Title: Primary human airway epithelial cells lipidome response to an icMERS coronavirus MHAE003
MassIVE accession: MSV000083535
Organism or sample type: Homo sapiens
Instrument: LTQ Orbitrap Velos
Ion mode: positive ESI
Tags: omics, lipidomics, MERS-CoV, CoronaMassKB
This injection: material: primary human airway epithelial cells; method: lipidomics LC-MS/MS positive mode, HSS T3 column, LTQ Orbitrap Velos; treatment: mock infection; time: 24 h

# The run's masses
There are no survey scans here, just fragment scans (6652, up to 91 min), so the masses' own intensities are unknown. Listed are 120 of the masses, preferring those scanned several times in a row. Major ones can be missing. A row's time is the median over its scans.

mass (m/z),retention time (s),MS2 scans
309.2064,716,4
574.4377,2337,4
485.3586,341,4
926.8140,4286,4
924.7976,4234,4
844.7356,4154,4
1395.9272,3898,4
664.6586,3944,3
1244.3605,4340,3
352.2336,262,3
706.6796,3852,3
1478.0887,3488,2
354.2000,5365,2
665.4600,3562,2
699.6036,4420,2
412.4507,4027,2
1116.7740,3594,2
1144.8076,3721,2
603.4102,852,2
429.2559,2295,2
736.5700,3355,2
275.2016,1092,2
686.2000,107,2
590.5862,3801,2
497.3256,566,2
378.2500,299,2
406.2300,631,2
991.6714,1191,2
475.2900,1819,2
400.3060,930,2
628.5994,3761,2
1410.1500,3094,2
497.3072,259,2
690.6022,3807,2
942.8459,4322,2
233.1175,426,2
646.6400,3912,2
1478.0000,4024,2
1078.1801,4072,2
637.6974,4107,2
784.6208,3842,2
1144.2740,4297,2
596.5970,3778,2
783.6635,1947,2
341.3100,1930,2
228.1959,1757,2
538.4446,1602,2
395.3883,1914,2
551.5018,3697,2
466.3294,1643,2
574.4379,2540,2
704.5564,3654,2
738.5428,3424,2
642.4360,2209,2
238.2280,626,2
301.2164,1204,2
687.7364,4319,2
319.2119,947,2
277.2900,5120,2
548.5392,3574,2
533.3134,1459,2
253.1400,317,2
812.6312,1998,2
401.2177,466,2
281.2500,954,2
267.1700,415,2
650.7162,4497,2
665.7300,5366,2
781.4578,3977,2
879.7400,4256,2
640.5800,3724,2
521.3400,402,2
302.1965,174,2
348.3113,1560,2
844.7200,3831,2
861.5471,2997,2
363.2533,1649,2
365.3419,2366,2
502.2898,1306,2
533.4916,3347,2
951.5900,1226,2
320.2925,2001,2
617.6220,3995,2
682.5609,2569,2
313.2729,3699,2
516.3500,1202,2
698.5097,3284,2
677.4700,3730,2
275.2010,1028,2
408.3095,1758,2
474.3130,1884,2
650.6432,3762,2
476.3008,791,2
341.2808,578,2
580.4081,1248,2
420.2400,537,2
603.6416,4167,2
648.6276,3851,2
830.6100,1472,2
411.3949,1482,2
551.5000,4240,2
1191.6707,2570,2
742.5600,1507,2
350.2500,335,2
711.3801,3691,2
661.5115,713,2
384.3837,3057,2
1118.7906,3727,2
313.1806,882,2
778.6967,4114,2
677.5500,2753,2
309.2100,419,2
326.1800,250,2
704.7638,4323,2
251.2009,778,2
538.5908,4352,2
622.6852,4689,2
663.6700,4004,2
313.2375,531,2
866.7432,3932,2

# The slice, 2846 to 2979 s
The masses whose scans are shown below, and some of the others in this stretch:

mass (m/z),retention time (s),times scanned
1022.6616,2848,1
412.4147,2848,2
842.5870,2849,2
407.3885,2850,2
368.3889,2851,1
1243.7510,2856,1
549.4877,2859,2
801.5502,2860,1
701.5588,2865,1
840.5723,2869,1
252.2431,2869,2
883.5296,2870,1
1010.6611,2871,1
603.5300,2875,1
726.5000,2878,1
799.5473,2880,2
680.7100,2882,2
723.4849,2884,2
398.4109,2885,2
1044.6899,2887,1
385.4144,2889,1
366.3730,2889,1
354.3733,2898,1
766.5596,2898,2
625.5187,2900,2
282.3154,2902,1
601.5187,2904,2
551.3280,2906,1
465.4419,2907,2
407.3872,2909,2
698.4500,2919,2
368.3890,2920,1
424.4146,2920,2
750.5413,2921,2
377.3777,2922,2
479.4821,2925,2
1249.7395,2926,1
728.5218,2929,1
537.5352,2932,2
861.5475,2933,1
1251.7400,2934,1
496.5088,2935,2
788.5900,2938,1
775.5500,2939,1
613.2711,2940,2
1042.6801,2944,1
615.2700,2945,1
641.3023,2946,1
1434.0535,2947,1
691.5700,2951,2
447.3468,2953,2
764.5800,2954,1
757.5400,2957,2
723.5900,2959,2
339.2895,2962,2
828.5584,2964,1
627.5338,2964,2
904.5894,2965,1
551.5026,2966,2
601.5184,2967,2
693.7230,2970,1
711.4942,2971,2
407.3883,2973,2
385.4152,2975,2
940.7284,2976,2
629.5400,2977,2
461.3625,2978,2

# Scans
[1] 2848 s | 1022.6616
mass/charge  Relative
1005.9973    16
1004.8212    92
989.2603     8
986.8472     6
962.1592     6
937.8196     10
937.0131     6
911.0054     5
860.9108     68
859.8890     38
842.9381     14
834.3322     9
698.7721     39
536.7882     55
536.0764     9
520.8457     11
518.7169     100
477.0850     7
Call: Tentative composition C52H96NO18+. A better scan would help confirm this.

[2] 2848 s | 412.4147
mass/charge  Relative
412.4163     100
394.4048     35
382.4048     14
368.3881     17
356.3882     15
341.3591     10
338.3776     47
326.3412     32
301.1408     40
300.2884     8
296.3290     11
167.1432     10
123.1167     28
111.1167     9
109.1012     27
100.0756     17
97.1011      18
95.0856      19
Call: C26H54NO2+; most likely C26H53NO2 as [M+H]+. No structure assigned. Estimated probability 0.72.
Peaks: 95.0856: C7H11+ | 97.1011: C7H13+ | 100.0756: C5H10NO+ | 109.1012: C8H13+ | 111.1167: C8H15+ | 123.1167: C9H15+ | 167.1432: C11H19O+ | 296.3290: C20H42N+ | 300.2884: C18H38NO2+ | 326.3412: C21H44NO+ | 338.3776: C23H48N+ | 356.3882: C23H50NO+ | 368.3881: C24H50NO+ | 382.4048: C25H52NO+ | 394.4048: C26H52NO+ | 412.4163: C26H54NO2+ (precursor)
Possible structures for C26H53NO2 [M+H]+ (probability): NAE 24:0, CCCCCCCCCCCCCCCCCCCCCCCC(=O)NCCO, p=7% | not listed, p=93%

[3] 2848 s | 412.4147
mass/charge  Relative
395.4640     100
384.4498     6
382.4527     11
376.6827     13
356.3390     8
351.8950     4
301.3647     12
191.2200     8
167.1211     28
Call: Tentative composition C26H54NO2+. A better scan would help confirm this. Much of the strong signal is not assigned to this ion.

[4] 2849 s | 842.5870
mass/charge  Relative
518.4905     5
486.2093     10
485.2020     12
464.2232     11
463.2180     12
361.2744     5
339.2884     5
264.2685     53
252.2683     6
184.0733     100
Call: Tentative composition C46H85NO10P+. A better scan would help confirm this. Estimated probability 0.68.
Peaks: 184.0733: C5H15NO4P+ | 252.2683: C17H34N+ | 264.2685: C18H34N+ | 339.2884: C21H39O3+ | 361.2744: C23H37O3+ | 518.4905: C34H64NO2+

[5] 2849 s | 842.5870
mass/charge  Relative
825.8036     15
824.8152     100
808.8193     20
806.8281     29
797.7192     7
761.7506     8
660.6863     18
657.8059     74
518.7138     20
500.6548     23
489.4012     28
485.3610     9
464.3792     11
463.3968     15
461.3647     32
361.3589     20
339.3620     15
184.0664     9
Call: Tentative composition C46H85NO10P+. A better scan would help confirm this. Much of the strong signal is not assigned to this ion.

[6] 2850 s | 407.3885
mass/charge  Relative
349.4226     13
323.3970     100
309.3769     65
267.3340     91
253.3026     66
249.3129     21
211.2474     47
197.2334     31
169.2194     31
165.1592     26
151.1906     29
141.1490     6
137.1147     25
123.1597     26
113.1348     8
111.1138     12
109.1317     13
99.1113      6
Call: Ion formula C27H51O2+; adduct and structure open. A better scan would help confirm this. Much of the strong signal is not assigned to this ion.

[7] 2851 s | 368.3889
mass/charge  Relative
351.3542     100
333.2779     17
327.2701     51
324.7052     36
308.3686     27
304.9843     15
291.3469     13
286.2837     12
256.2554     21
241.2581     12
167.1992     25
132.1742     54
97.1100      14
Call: Tentative composition C24H50NO+. A better scan would help confirm this. Much of the strong signal is not assigned to this ion.

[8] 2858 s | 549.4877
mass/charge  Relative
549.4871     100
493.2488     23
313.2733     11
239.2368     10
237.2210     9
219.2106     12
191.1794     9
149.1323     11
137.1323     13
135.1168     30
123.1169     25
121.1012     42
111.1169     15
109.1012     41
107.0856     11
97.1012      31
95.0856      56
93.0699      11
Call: C35H65O4+; most likely C35H66O5 as [M+H-H2O]+. No structure assigned. Estimated probability 0.90. Likely class: Glycerolipids.
Peaks: 93.0699: C7H9+ | 95.0856: C7H11+ | 97.1012: C7H13+ | 107.0856: C8H11+ | 109.1012: C8H13+ | 111.1169: C8H15+ | 121.1012: C9H13+ | 123.1169: C9H15+ | 135.1168: C10H15+ | 137.1323: C10H17+ | 149.1323: C11H17+ | 191.1794: C14H23+ | 219.2106: C16H27+ | 237.2210: C16H29O+ | 239.2368: C16H31O+ | 313.2733: C19H37O3+ | 549.4871: C35H65O4+ (precursor)

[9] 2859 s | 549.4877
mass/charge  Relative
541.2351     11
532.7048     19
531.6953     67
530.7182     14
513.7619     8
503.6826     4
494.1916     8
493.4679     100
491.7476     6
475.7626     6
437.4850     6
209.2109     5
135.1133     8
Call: Ion formula C35H65O4+; adduct and structure open. A better scan would help confirm this.

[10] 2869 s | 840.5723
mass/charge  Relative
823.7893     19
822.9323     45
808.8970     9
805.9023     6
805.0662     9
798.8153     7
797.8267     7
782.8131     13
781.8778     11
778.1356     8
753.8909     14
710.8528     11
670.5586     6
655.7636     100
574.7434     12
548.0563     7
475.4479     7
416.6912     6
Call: Tentative composition C46H83NO10P+. Much of the strong signal is not assigned to this ion.

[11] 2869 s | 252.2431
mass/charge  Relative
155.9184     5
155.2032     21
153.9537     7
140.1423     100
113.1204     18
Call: Tentative composition C15H30N3+. Estimated probability 0.50.
Peaks: 140.1423: C9H18N+

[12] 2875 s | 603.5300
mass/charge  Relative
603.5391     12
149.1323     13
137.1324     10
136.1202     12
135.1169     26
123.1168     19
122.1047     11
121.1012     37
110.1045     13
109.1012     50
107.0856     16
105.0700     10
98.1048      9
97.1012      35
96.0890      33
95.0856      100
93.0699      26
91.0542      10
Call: Tentative composition C39H71O4+. A better scan would help confirm this. Estimated probability 0.69.
Peaks: 91.0542: C7H7+ | 93.0699: C7H9+ | 95.0856: C7H11+ | 97.1012: C7H13+ | 105.0700: C8H9+ | 107.0856: C8H11+ | 109.1012: C8H13+ | 121.1012: C9H13+ | 123.1168: C9H15+ | 135.1169: C10H15+ | 137.1324: C10H17+ | 149.1323: C11H17+ | 603.5391: C39H71O4+ (precursor)

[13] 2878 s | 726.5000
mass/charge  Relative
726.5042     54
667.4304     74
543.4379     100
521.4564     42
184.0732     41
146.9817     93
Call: C38H74NNaO8P+; most likely C38H74NO8P as [M+Na]+. No structure assigned. Estimated probability 0.87. Likely class: Glycerophospholipids.
Peaks: 146.9817: C2H5NaO4P+ | 667.4304: C35H65NaO8P+ | 726.5042: C38H74NNaO8P+ (precursor)

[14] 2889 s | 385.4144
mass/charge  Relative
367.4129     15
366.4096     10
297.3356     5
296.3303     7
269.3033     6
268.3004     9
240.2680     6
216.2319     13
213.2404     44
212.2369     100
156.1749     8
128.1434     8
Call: Small ions: 156.1749 C10H22N+, 128.1434 C8H18N+. No formula scored well. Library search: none.

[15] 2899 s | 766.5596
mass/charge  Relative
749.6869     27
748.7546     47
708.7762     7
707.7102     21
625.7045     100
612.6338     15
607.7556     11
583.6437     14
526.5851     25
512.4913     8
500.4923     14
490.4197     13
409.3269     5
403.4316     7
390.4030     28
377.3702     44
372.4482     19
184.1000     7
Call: Tentative composition C40H81NO10P+. Much of the strong signal is not assigned to this ion.

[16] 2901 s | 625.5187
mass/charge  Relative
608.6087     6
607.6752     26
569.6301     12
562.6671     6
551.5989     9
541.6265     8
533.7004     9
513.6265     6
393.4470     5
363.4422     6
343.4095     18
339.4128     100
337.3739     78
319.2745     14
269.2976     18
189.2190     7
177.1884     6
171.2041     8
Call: Ion formula C41H69O4+; adduct and structure open. A better scan would help confirm this. Much of the strong signal is not assigned to this ion.

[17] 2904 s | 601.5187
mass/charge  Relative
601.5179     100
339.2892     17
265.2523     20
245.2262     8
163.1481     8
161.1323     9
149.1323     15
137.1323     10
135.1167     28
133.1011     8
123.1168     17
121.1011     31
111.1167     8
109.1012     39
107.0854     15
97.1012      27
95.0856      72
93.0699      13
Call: C39H69O4+; most likely C39H70O5 as [M+H-H2O]+. No structure assigned. Estimated probability 0.84.
Peaks: 93.0699: C7H9+ | 95.0856: C7H11+ | 97.1012: C7H13+ | 107.0854: C8H11+ | 109.1012: C8H13+ | 111.1167: C8H15+ | 121.1011: C9H13+ | 123.1168: C9H15+ | 133.1011: C10H13+ | 135.1167: C10H15+ | 137.1323: C10H17+ | 149.1323: C11H17+ | 161.1323: C12H17+ | 163.1481: C12H19+ | 245.2262: C18H29+ | 265.2523: C18H33O+ | 339.2892: C21H39O3+ | 601.5179: C39H69O4+ (precursor)

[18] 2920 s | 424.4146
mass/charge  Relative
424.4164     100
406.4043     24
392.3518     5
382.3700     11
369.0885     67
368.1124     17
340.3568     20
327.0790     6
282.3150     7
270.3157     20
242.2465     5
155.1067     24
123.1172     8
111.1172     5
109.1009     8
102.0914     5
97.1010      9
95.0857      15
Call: Tentative composition C27H54NO2+. Estimated probability 0.58.
Peaks: 95.0857: C7H11+ | 97.1010: C7H13+ | 102.0914: C5H12NO+ | 109.1009: C8H13+ | 111.1172: C8H15+ | 123.1172: C9H15+ | 155.1067: C9H15O2+ | 242.2465: C15H32NO+ | 270.3157: C18H40N+ | 282.3150: C19H40N+ | 340.3568: C22H46NO+ | 382.3700: C24H48NO2+ | 406.4043: C27H52NO+ | 424.4164: C27H54NO2+ (precursor)

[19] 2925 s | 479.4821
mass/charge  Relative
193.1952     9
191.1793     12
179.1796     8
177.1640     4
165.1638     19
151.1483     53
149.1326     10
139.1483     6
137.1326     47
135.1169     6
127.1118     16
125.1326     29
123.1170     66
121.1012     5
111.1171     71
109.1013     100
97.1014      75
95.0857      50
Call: Candidate ion formulas, none certain: C32H63O2+ 0.78. If C32H63O2+: assigned product ions: 193.1952 C14H25+, 191.1793 C14H23+, 179.1796 C13H23+, 177.1640 C13H21+, 165.1638 C12H21+, 151.1483 C11H19+, 149.1326 C11H17+, 139.1483 C10H19+, 137.1326 C10H17+, 135.1169 C10H15+, 127.1118 C8H15O+, 125.1326 C9H17+, 123.1170 C9H15+, 121.1012 C9H13+, 111.1171 C8H15+, 109.1013 C8H13+, 97.1014 C7H13+, 95.0857 C7H11+. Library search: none.

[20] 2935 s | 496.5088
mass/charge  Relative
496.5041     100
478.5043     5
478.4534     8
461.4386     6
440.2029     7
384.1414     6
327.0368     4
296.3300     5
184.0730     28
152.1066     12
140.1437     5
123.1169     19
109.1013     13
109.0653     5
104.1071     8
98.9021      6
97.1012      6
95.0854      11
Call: Small ions: 140.1437 C9H18N+, 123.1169 C9H15+, 109.1013 C8H13+, 104.1071 C5H14NO+, 97.1012 C7H13+, 95.0854 C7H11+. Often a marker: 104.1071 (choline); isomers are possible. No formula scored well. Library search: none.

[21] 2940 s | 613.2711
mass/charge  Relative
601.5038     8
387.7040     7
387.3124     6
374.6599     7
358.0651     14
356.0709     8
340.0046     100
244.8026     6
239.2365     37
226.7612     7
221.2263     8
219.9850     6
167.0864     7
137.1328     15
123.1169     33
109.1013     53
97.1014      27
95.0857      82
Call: Small ions: 137.1328 C10H17+, 123.1169 C9H15+, 109.1013 C8H13+, 97.1014 C7H13+, 95.0857 C7H11+. No formula scored well. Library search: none.

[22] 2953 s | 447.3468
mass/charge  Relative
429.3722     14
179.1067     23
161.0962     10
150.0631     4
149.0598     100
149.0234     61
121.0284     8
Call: Tentative composition C28H47O4+. Estimated probability 0.84.
Peaks: 121.0284: C7H5O2+ | 149.0234: C8H5O3+ | 149.0598: C9H9O2+ | 161.0962: C11H13O+ | 179.1067: C11H15O2+

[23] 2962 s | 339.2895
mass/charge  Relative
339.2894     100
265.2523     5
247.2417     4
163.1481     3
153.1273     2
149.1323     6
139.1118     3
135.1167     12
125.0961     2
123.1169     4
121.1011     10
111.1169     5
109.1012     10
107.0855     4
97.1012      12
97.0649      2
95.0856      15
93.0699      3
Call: C21H39O3+; most likely C21H40O4 as [M+H-H2O]+. No structure assigned. Estimated probability 0.84.
Peaks: 93.0699: C7H9+ | 95.0856: C7H11+ | 97.0649: C6H9O+ | 97.1012: C7H13+ | 107.0855: C8H11+ | 109.1012: C8H13+ | 111.1169: C8H15+ | 121.1011: C9H13+ | 123.1169: C9H15+ | 125.0961: C8H13O+ | 135.1167: C10H15+ | 139.1118: C9H15O+ | 149.1323: C11H17+ | 153.1273: C10H17O+ | 163.1481: C12H19+ | 247.2417: C18H31+ | 265.2523: C18H33O+ | 339.2894: C21H39O3+ (precursor)

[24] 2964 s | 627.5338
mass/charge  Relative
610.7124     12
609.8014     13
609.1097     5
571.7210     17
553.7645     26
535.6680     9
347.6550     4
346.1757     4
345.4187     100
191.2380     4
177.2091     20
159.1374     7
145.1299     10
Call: Tentative composition C41H71O4+.

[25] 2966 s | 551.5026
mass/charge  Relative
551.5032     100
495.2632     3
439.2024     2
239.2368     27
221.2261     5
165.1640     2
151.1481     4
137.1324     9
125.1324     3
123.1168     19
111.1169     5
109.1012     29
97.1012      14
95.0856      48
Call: Ion formula C35H67O4+; adduct and structure open. Estimated probability 1.00. Likely class: Glycerolipids.
Peaks: 95.0856: C7H11+ | 97.1012: C7H13+ | 109.1012: C8H13+ | 111.1169: C8H15+ | 123.1168: C9H15+ | 125.1324: C9H17+ | 137.1324: C10H17+ | 151.1481: C11H19+ | 165.1640: C12H21+ | 221.2261: C16H29+ | 239.2368: C16H31O+ | 551.5032: C35H67O4+ (precursor)

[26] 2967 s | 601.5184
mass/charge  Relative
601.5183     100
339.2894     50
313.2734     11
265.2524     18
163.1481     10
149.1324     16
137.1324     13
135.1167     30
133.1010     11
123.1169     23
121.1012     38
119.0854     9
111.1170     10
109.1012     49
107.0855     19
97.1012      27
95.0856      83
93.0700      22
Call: C39H69O4+; most likely C39H70O5 as [M+H-H2O]+. No structure assigned. Estimated probability 0.82.
Peaks: 93.0700: C7H9+ | 95.0856: C7H11+ | 97.1012: C7H13+ | 107.0855: C8H11+ | 109.1012: C8H13+ | 111.1170: C8H15+ | 119.0854: C9H11+ | 121.1012: C9H13+ | 123.1169: C9H15+ | 133.1010: C10H13+ | 135.1167: C10H15+ | 137.1324: C10H17+ | 149.1324: C11H17+ | 163.1481: C12H19+ | 265.2524: C18H33O+ | 313.2734: C19H37O3+ | 339.2894: C21H39O3+ | 601.5183: C39H69O4+ (precursor)

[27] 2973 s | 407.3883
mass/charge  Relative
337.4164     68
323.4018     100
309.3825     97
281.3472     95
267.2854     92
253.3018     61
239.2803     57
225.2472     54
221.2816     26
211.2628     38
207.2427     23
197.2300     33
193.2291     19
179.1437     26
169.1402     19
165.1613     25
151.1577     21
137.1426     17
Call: Ion formula C27H51O2+; adduct and structure open. A better scan would help confirm this. Much of the strong signal is not assigned to this ion.

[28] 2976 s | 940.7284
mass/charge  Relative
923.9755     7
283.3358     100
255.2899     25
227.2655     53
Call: [M+NH4]+ of C50H98O14; a weak lead is CCCCCCCCCCCCCCCC(=O)OCCOCCOCCOCCOCCOCCOCCOCCOCCOCCOCCOC(=O)CCCCCCCCCCC or something close to it. Estimated probability 0.57. Likely class: Glycerolipids. A better scan would help confirm this.
Peaks: 283.3358: C20H43+

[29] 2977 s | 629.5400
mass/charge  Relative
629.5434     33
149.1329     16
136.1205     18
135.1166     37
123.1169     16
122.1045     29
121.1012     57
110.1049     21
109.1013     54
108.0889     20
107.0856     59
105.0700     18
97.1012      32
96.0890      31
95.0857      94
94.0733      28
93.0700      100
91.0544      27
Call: Small ions: 149.1329 C11H17+, 135.1166 C10H15+, 123.1169 C9H15+, 121.1012 C9H13+, 109.1013 C8H13+, 107.0856 C8H11+, 105.0700 C8H9+, 97.1012 C7H13+, 95.0857 C7H11+, 93.0700 C7H9+, 91.0544 C7H7+. Often a marker: 91.0544 (benzyl or tropylium); isomers are possible. No formula scored well. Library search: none.

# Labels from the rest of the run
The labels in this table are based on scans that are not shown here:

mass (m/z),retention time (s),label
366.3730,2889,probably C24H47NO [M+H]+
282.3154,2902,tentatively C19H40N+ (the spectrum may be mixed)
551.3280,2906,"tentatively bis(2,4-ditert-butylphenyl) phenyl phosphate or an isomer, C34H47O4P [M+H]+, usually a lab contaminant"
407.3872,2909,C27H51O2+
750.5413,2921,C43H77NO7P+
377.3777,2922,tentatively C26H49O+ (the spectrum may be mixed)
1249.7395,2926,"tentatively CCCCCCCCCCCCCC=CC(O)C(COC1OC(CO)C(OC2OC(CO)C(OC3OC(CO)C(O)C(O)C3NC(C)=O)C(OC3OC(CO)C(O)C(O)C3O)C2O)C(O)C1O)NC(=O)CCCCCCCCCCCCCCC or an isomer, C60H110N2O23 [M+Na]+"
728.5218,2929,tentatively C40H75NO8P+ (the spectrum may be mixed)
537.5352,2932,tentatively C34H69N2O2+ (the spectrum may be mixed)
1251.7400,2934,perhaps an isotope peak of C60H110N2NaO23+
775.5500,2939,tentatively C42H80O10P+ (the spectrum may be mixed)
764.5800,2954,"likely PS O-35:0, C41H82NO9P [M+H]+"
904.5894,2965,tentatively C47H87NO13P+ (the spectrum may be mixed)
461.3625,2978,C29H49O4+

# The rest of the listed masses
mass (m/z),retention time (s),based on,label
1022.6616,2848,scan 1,tentatively C52H96NO18+
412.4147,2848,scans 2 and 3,probably C26H53NO2 [M+H]+
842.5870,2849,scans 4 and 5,tentatively C46H85NO10P+
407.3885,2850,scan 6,probably C27H51O2+ (the spectrum may be mixed)
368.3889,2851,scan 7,tentatively C24H50NO+ (the spectrum may be mixed)
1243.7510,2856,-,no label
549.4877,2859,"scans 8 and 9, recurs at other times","probably C35H66O5 [M+H-H2O]+ (perhaps background, or a peak's tail)"
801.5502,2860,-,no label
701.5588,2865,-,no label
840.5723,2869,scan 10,tentatively C46H83NO10P+ (the spectrum may be mixed)
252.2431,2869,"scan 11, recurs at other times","tentatively C15H30N3+ (perhaps background, or a peak's tail)"
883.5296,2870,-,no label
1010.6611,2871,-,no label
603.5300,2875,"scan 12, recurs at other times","tentatively C39H71O4+ (perhaps background, or a peak's tail)"
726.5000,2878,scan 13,probably C38H74NO8P [M+Na]+
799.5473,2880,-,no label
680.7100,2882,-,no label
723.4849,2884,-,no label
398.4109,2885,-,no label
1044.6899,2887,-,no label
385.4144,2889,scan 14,no label
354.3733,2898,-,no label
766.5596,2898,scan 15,tentatively C40H81NO10P+ (the spectrum may be mixed)
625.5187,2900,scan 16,probably C41H69O4+ (the spectrum may be mixed)
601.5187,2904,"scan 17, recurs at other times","probably C39H70O5 [M+H-H2O]+ (perhaps background, or a peak's tail)"
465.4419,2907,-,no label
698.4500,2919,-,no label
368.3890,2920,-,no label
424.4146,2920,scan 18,tentatively C27H54NO2+
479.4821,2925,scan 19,no label
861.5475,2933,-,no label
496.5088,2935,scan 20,no label
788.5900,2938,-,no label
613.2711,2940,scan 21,no label
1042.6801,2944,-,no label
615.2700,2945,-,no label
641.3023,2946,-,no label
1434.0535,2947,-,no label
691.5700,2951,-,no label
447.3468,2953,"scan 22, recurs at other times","tentatively C28H47O4+ (perhaps background, or a peak's tail)"
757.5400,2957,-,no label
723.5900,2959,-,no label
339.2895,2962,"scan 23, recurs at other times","probably C21H40O4 [M+H-H2O]+ (perhaps background, or a peak's tail)"
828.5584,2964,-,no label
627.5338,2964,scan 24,tentatively C41H71O4+
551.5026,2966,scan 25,C35H67O4+
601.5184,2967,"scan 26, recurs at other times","probably C39H70O5 [M+H-H2O]+ (perhaps background, or a peak's tail)"
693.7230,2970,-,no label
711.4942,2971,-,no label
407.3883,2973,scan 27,probably C27H51O2+ (the spectrum may be mixed)
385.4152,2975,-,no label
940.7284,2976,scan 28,"tentatively CCCCCCCCCCCCCCCC(=O)OCCOCCOCCOCCOCCOCCOCCOCCOCCOCCOCCOC(=O)CCCCCCCCCCC or an isomer, C50H98O14 [M+NH4]+, usually a lab contaminant"
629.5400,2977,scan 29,no label